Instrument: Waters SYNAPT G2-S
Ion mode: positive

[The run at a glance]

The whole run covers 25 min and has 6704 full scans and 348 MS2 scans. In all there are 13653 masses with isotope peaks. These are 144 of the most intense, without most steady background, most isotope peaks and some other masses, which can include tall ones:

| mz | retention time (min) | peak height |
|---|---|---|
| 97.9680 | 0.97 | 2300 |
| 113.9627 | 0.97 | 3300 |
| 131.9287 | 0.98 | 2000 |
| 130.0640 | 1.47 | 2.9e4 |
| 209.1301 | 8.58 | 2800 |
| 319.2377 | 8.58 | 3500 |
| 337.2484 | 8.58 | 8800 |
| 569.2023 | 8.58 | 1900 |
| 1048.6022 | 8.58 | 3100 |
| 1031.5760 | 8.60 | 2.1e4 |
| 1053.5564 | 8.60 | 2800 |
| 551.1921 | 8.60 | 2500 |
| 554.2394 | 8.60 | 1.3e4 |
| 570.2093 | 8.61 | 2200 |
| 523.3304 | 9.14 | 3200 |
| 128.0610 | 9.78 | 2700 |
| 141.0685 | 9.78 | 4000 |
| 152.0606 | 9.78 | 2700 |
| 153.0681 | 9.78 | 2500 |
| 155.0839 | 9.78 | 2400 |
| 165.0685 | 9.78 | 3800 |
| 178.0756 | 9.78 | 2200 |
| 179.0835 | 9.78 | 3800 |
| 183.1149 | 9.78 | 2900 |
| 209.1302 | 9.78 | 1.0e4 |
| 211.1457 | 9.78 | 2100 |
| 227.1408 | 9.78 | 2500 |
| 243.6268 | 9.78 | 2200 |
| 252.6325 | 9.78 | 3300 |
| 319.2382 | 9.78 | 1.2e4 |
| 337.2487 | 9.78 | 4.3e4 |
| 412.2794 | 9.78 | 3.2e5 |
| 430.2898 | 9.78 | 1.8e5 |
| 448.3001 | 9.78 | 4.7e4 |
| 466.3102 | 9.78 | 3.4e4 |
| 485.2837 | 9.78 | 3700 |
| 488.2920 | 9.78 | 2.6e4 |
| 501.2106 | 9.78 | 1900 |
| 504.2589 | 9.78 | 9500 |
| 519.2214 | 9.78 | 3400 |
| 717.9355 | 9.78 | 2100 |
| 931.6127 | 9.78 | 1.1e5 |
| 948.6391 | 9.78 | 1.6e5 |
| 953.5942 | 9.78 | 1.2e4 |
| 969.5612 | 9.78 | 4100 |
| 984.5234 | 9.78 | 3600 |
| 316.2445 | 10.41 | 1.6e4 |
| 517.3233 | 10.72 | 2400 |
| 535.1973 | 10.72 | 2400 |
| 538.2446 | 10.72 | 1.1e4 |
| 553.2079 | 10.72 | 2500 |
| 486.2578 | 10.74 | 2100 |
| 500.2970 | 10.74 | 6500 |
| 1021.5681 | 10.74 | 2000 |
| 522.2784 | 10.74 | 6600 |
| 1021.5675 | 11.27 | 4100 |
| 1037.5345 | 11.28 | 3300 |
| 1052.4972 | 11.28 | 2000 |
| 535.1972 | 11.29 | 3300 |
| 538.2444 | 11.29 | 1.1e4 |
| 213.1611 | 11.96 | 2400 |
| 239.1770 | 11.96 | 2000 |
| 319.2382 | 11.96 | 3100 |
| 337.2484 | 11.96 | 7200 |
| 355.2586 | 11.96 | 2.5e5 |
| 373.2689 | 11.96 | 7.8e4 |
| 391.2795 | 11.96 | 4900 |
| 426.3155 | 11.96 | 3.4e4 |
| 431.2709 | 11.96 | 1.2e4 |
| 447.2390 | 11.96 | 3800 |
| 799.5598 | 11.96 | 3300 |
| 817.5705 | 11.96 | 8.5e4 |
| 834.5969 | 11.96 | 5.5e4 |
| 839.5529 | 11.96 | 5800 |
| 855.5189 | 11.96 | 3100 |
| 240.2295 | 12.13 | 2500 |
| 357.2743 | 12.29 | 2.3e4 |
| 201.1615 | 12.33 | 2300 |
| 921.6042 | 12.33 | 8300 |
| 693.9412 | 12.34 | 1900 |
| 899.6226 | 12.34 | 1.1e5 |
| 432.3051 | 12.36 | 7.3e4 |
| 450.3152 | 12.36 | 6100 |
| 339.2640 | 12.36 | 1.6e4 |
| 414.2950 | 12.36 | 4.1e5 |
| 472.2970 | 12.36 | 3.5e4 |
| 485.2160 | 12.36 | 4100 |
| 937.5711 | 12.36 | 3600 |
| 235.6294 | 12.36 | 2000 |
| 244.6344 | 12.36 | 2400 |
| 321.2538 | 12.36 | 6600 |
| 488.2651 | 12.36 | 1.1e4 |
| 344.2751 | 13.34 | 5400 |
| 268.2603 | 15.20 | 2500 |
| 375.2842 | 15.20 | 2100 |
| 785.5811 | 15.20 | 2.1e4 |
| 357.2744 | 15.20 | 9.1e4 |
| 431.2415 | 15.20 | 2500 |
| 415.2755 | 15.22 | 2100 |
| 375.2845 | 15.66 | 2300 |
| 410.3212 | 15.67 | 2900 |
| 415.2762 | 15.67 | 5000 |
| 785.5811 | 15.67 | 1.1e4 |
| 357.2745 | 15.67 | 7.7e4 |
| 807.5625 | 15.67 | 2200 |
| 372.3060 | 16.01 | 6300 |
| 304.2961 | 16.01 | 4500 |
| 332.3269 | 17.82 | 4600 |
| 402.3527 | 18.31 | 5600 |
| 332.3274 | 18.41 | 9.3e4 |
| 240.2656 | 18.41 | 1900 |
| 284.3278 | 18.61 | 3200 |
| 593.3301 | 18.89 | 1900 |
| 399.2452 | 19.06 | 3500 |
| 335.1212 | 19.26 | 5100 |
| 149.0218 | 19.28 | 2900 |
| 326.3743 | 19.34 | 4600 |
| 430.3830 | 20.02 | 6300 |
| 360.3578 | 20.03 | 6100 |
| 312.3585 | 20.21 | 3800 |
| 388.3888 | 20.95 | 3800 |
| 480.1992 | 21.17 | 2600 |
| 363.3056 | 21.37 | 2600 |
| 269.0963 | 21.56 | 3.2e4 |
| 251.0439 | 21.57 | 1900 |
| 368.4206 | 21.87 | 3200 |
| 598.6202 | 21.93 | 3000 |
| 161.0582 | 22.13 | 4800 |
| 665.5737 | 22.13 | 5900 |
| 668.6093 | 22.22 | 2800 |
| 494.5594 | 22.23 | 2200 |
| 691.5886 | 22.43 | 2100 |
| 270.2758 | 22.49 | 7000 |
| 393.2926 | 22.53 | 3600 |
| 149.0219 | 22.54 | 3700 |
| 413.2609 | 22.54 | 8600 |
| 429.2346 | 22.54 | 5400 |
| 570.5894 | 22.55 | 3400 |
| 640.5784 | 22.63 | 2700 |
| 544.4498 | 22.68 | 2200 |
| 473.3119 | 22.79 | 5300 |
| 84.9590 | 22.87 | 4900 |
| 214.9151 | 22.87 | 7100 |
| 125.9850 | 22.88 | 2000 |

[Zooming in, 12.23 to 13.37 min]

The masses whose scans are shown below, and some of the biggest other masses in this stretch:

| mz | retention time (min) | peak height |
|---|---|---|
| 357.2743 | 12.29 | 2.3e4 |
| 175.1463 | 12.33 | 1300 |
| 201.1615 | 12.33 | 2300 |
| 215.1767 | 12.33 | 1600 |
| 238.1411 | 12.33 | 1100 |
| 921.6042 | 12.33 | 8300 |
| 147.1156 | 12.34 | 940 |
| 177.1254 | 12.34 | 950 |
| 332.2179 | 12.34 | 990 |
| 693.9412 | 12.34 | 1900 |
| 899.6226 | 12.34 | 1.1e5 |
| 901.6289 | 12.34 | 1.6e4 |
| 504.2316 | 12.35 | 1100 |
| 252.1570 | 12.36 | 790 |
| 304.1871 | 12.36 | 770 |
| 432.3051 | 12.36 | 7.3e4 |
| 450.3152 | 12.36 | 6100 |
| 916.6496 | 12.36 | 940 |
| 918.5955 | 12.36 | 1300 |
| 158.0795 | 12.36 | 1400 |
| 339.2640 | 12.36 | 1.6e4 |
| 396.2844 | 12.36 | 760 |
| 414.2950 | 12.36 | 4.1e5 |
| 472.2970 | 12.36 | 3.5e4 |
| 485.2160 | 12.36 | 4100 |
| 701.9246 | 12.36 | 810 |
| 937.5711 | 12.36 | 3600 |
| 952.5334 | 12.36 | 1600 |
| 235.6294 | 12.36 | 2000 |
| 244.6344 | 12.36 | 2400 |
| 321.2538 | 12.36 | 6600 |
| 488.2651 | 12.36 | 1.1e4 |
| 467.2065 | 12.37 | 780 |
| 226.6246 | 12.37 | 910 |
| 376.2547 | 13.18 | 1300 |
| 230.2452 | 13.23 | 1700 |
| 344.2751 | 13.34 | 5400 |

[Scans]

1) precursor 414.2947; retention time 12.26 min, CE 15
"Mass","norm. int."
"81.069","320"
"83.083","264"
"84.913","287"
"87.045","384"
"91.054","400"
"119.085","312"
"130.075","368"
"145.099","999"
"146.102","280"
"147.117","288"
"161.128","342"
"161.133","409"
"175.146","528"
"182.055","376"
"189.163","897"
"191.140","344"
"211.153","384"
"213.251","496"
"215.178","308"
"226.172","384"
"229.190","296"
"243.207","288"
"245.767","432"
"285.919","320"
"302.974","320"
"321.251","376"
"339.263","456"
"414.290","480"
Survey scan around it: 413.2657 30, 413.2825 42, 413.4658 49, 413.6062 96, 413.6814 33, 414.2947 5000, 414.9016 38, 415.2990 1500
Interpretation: Composition C26H40NO3+; not identified further. Possibly formed in the source. Much of the strong signal is not assigned to this ion.

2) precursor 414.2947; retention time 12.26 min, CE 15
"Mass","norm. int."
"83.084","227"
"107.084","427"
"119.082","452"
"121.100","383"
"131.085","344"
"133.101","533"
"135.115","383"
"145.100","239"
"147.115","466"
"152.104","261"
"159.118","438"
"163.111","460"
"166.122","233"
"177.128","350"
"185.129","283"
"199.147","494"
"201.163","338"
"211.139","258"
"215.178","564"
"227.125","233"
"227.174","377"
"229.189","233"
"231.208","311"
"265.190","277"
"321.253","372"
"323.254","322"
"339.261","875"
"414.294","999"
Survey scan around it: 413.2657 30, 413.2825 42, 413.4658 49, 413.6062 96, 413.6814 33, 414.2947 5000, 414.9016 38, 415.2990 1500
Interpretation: Composition C26H40NO3+; not identified further. Possibly formed in the source. (p = 0.97).
Peak formulas, by exact mass:
  83.084 C6H11+
  107.084 C8H11+
  121.100 C9H13+
  131.085 C10H11+
  133.101 C10H13+
  135.115 C10H15+
  145.100 C11H13+
  147.115 C11H15+
  159.118 C12H15+
  163.111 C11H15O+
  166.122 C10H16NO+
  177.128 C12H17O+
  199.147 C15H19+
  201.163 C15H21+
  215.178 C16H23+
  231.208 C17H27+
  321.253 C24H33+
  323.254 C20H35O3+
  414.294 precursor

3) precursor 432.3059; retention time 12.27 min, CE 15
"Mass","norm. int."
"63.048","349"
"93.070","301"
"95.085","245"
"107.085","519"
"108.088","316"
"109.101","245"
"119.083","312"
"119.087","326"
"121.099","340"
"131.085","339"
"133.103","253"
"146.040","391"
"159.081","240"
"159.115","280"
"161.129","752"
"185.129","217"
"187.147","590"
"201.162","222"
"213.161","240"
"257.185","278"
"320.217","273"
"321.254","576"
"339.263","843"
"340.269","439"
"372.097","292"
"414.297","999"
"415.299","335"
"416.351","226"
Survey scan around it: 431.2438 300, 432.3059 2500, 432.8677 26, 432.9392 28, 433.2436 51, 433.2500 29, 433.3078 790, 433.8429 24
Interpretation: Ion formula probably C26H42NO4+. Possibly formed in the source. (p = 0.85).
Peak formulas, by exact mass:
  93.070 C7H9+
  95.085 C7H11+
  107.085 C8H11+
  109.101 C8H13+
  119.087 C9H11+
  121.099 C9H13+
  131.085 C10H11+
  159.081 C11H11O+
  159.115 C12H15+
  187.147 C14H19+
  201.162 C15H21+
  213.161 C16H21+
  320.217 C19H30NO3+
  321.254 C24H33+
  339.263 C24H35O+
  414.297 C26H40NO3+

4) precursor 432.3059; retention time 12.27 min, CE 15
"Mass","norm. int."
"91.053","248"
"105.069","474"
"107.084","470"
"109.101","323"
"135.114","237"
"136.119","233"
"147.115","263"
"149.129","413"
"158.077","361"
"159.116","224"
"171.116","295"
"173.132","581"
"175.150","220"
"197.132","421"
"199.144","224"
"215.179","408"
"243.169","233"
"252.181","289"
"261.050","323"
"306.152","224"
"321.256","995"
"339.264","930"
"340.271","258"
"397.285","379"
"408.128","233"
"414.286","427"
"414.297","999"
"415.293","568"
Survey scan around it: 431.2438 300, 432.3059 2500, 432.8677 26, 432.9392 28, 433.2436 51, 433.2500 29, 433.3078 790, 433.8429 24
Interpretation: Ion formula probably C26H42NO4+. Possibly formed in the source. (p = 0.55).
Peak formulas, by exact mass:
  91.053 C7H7+
  105.069 C8H9+
  107.084 C8H11+
  109.101 C8H13+
  135.114 C10H15+
  147.115 C11H15+
  159.116 C12H15+
  171.116 C13H15+
  173.132 C13H17+
  197.132 C15H17+
  215.179 C16H23+
  321.256 C24H33+
  339.264 C24H35O+
  414.297 C26H40NO3+

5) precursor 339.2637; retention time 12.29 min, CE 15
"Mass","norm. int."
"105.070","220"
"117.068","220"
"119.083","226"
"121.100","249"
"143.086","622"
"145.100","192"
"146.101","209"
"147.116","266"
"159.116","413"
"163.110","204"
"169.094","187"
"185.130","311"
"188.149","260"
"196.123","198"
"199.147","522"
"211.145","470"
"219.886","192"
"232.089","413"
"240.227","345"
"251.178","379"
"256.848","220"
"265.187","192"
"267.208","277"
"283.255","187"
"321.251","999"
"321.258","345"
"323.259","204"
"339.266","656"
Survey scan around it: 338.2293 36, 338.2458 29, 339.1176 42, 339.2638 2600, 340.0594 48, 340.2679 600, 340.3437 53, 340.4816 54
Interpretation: Appears at about the same time as scan 1, which has this ion among its fragments, so it may be a piece formed before the scan. Going by this scan only: Mass differences fit H2O to 321.251. Candidate ion formulas, none certain: C19H35N2O3+ 0.54. Top candidate: [M+H]+ of C19H34N2O3. If C19H35N2O3+: fragments: 321.251 C19H33N2O2+, 267.208 C15H27N2O2+, 265.187 C15H25N2O2+, 185.130 C14H17+, 163.110 C11H15O+, 159.116 C12H15+, 147.116 C11H15+, 145.100 C11H13+, 143.086 C11H11+, 121.100 C9H13+, 119.083 C9H11+, 117.068 C9H9+, 105.070 C8H9+.

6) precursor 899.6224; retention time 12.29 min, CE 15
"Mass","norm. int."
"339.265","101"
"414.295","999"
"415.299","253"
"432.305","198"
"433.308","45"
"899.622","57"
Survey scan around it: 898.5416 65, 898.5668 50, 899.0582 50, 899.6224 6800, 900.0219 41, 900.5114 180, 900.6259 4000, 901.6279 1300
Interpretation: Composition C52H87N2O10+; not identified further. (p = 1.00) Likely class: Steroids and steroid derivatives.

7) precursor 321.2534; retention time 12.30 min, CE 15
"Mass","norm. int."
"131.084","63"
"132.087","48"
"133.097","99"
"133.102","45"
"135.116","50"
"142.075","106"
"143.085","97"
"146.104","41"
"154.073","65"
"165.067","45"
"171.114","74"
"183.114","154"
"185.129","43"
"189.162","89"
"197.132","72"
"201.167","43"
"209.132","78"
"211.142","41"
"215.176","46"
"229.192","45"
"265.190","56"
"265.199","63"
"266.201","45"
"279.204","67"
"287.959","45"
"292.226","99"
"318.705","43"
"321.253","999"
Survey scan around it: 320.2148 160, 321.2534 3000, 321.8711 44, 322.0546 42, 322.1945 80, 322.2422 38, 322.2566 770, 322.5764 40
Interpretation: Appears at about the same time as scan 2, which has this ion among its fragments, so it may be a piece formed before the scan. Going by this scan only: Mass differences fit C3H6 to 279.204, C4H8 to 265.190. Candidate ion formulas, none certain: C19H33N2O2+ 0.46.

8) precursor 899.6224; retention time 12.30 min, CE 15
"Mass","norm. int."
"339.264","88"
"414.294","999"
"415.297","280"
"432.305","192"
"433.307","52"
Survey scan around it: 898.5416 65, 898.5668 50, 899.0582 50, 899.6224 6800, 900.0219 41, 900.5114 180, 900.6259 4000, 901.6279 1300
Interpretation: Composition C52H87N2O10+; not identified further. This scan alone may not settle the call. (p = 0.96)

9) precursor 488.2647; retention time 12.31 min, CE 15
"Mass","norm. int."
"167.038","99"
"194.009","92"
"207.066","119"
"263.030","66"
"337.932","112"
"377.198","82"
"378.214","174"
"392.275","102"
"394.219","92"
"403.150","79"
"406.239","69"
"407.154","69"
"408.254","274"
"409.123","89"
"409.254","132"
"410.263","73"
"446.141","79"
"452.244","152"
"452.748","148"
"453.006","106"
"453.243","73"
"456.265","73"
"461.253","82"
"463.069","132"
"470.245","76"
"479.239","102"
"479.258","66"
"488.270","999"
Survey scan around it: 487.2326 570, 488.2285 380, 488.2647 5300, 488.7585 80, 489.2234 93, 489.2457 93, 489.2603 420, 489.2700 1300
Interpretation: Mass differences fit HCN to 461.253, 2 H2O to 452.244. Candidate ion formulas, none certain: C27H38NO7+ 0.16.

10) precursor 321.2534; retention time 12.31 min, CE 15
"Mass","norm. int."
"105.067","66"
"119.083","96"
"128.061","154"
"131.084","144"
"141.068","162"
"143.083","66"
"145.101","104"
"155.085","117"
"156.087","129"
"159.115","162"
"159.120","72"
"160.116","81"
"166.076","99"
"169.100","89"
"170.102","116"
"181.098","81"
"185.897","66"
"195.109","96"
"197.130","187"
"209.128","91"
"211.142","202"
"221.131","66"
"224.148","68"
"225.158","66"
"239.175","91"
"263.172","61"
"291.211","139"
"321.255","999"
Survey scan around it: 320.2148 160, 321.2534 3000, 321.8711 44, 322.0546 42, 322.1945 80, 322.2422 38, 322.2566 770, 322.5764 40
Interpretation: Appears at about the same time as scan 2, whose fragments include this mass, so it may be a piece formed before the scan. Going by this scan only: Candidate ion formulas, none certain: C19H33N2O2+ 0.31.

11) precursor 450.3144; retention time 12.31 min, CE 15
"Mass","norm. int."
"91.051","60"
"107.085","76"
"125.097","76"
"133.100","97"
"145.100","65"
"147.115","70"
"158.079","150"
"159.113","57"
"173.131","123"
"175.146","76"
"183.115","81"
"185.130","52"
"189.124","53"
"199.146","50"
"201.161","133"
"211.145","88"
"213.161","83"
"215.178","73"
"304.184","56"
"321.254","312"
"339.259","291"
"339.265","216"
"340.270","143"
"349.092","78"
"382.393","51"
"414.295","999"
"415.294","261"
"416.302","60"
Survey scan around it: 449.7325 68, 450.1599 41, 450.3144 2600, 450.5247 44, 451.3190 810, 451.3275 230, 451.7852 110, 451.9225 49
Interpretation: Mass differences fit 2 H2O to 414.295. Low-mass fragments fit 125.097 C8H13O+.

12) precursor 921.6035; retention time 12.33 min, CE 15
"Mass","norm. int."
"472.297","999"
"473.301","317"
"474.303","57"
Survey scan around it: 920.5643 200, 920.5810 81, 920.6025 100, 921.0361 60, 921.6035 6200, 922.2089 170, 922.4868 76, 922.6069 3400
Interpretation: Elutes with scan 6, and together they fit one molecule, C52H86N2O10, as [M+H]+ there and [M+Na]+ here. The ion is then C52H86N2NaO10+.

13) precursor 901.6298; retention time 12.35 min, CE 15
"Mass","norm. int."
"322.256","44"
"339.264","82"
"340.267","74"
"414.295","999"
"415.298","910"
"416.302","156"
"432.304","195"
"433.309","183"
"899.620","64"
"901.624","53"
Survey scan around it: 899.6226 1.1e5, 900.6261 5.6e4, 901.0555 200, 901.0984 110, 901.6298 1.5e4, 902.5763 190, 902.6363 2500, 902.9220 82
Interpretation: Ion formula probably C52H87N2O10+. What was isolated is the M+2 isotope of that ion. (p = 0.75)

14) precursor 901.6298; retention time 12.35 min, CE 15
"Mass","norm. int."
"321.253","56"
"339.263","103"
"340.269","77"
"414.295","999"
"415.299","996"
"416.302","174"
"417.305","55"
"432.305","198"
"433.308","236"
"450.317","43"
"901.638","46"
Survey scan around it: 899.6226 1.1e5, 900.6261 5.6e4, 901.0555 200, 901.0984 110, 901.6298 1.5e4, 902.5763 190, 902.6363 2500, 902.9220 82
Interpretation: Ion formula probably C52H87N2O10+. What was isolated is the M+2 isotope of that ion. (p = 0.75)

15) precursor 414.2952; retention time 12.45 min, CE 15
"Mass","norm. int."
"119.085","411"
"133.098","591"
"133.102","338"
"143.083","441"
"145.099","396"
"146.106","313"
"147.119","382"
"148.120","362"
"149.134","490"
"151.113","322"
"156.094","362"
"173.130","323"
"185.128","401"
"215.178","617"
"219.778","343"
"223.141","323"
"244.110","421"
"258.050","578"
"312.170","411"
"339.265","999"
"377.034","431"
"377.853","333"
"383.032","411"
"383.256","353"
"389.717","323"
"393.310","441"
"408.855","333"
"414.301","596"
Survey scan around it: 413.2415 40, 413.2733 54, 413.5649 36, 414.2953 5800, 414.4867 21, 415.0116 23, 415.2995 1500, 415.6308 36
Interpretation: Mass differences fit C2H5NO2 to 339.265. Low-mass fragments fit 151.113 C10H15O+.

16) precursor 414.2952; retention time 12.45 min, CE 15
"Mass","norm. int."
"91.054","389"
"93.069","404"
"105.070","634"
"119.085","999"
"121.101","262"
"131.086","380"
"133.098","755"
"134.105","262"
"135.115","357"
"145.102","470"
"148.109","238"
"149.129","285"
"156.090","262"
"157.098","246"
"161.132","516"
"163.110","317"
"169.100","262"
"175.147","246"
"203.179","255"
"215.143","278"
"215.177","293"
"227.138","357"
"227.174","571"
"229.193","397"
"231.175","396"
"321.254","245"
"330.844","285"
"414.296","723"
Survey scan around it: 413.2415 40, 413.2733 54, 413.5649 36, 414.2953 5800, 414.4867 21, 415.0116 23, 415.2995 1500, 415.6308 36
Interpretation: Low-mass fragments fit 121.101 C9H13+. Candidate ion formulas, none certain: C21H40N3O5+ 0.10.

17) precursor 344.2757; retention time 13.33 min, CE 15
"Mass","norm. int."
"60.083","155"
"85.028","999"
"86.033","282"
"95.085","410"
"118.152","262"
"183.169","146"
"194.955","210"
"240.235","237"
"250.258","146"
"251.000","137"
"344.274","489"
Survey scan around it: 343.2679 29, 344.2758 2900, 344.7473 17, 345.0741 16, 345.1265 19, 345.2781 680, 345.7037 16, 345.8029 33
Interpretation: Ion formula probably C19H38NO4+.

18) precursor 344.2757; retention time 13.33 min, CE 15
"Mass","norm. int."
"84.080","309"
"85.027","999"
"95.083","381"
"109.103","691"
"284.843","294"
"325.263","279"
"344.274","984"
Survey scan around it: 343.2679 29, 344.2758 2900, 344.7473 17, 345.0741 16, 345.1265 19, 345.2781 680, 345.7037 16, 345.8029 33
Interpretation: Ion formula probably C19H38NO4+. (p = 0.66). Likely class: Fatty Acyls.
Peak formulas, by exact mass:
  84.080 C5H10N+
  85.027 C4H5O2+
  95.083 C7H11+

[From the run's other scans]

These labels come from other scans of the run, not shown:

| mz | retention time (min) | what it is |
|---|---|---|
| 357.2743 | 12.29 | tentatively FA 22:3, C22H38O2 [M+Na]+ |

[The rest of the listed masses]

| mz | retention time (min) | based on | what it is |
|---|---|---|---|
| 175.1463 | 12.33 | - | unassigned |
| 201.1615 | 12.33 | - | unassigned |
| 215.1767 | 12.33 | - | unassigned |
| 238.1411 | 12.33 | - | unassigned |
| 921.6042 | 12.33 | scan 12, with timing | probably [M+Na]+ of the molecule that gives 899.6226 (C52H86N2O10) |
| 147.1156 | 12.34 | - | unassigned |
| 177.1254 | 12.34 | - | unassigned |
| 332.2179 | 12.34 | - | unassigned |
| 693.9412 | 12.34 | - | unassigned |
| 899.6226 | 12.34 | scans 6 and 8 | C52H87N2O10+, which with 921.6042, 916.6496, 937.5711, 339.2640 and 432.3051 fits [M+H]+ of C52H86N2O10 |
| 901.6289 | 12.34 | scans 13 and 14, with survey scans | probably an isotope peak of 899.6226 |
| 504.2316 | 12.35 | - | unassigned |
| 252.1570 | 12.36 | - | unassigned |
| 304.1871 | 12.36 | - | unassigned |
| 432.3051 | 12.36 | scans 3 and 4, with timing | C26H42NO4+, probably an in-source fragment of the molecule that gives 899.6226 (C52H86N2O10) |
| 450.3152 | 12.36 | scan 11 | unassigned |
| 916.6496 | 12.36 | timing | probably [M+NH4]+ of the molecule that gives 899.6226 (C52H86N2O10) |
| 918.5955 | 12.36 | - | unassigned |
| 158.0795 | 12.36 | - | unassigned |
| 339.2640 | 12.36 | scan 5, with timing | probably an in-source fragment of the molecule that gives 899.6226 (C52H86N2O10) |
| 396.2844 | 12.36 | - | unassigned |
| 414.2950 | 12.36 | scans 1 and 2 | probably C26H40NO3+ (the spectrum may be mixed) |
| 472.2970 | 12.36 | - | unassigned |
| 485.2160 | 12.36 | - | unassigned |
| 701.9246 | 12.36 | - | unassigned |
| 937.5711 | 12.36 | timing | probably [M+K]+ of the molecule that gives 899.6226 (C52H86N2O10) |
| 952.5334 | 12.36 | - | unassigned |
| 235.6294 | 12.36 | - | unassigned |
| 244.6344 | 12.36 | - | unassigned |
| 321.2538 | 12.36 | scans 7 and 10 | unassigned |
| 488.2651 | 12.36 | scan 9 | unassigned |
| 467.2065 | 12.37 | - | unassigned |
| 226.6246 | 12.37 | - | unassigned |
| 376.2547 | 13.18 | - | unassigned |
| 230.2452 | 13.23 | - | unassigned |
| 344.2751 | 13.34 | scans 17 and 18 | tentatively C19H38NO4+ |

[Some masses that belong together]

- At 12.34 min, 6 masses probably come from one molecule, C52H86N2O10: 899.6226 [M+H]+, 921.6042 [M+Na]+, 916.6496 [M+NH4]+, 937.5711 [M+K]+, 339.2640 fragment and 432.3051 fragment.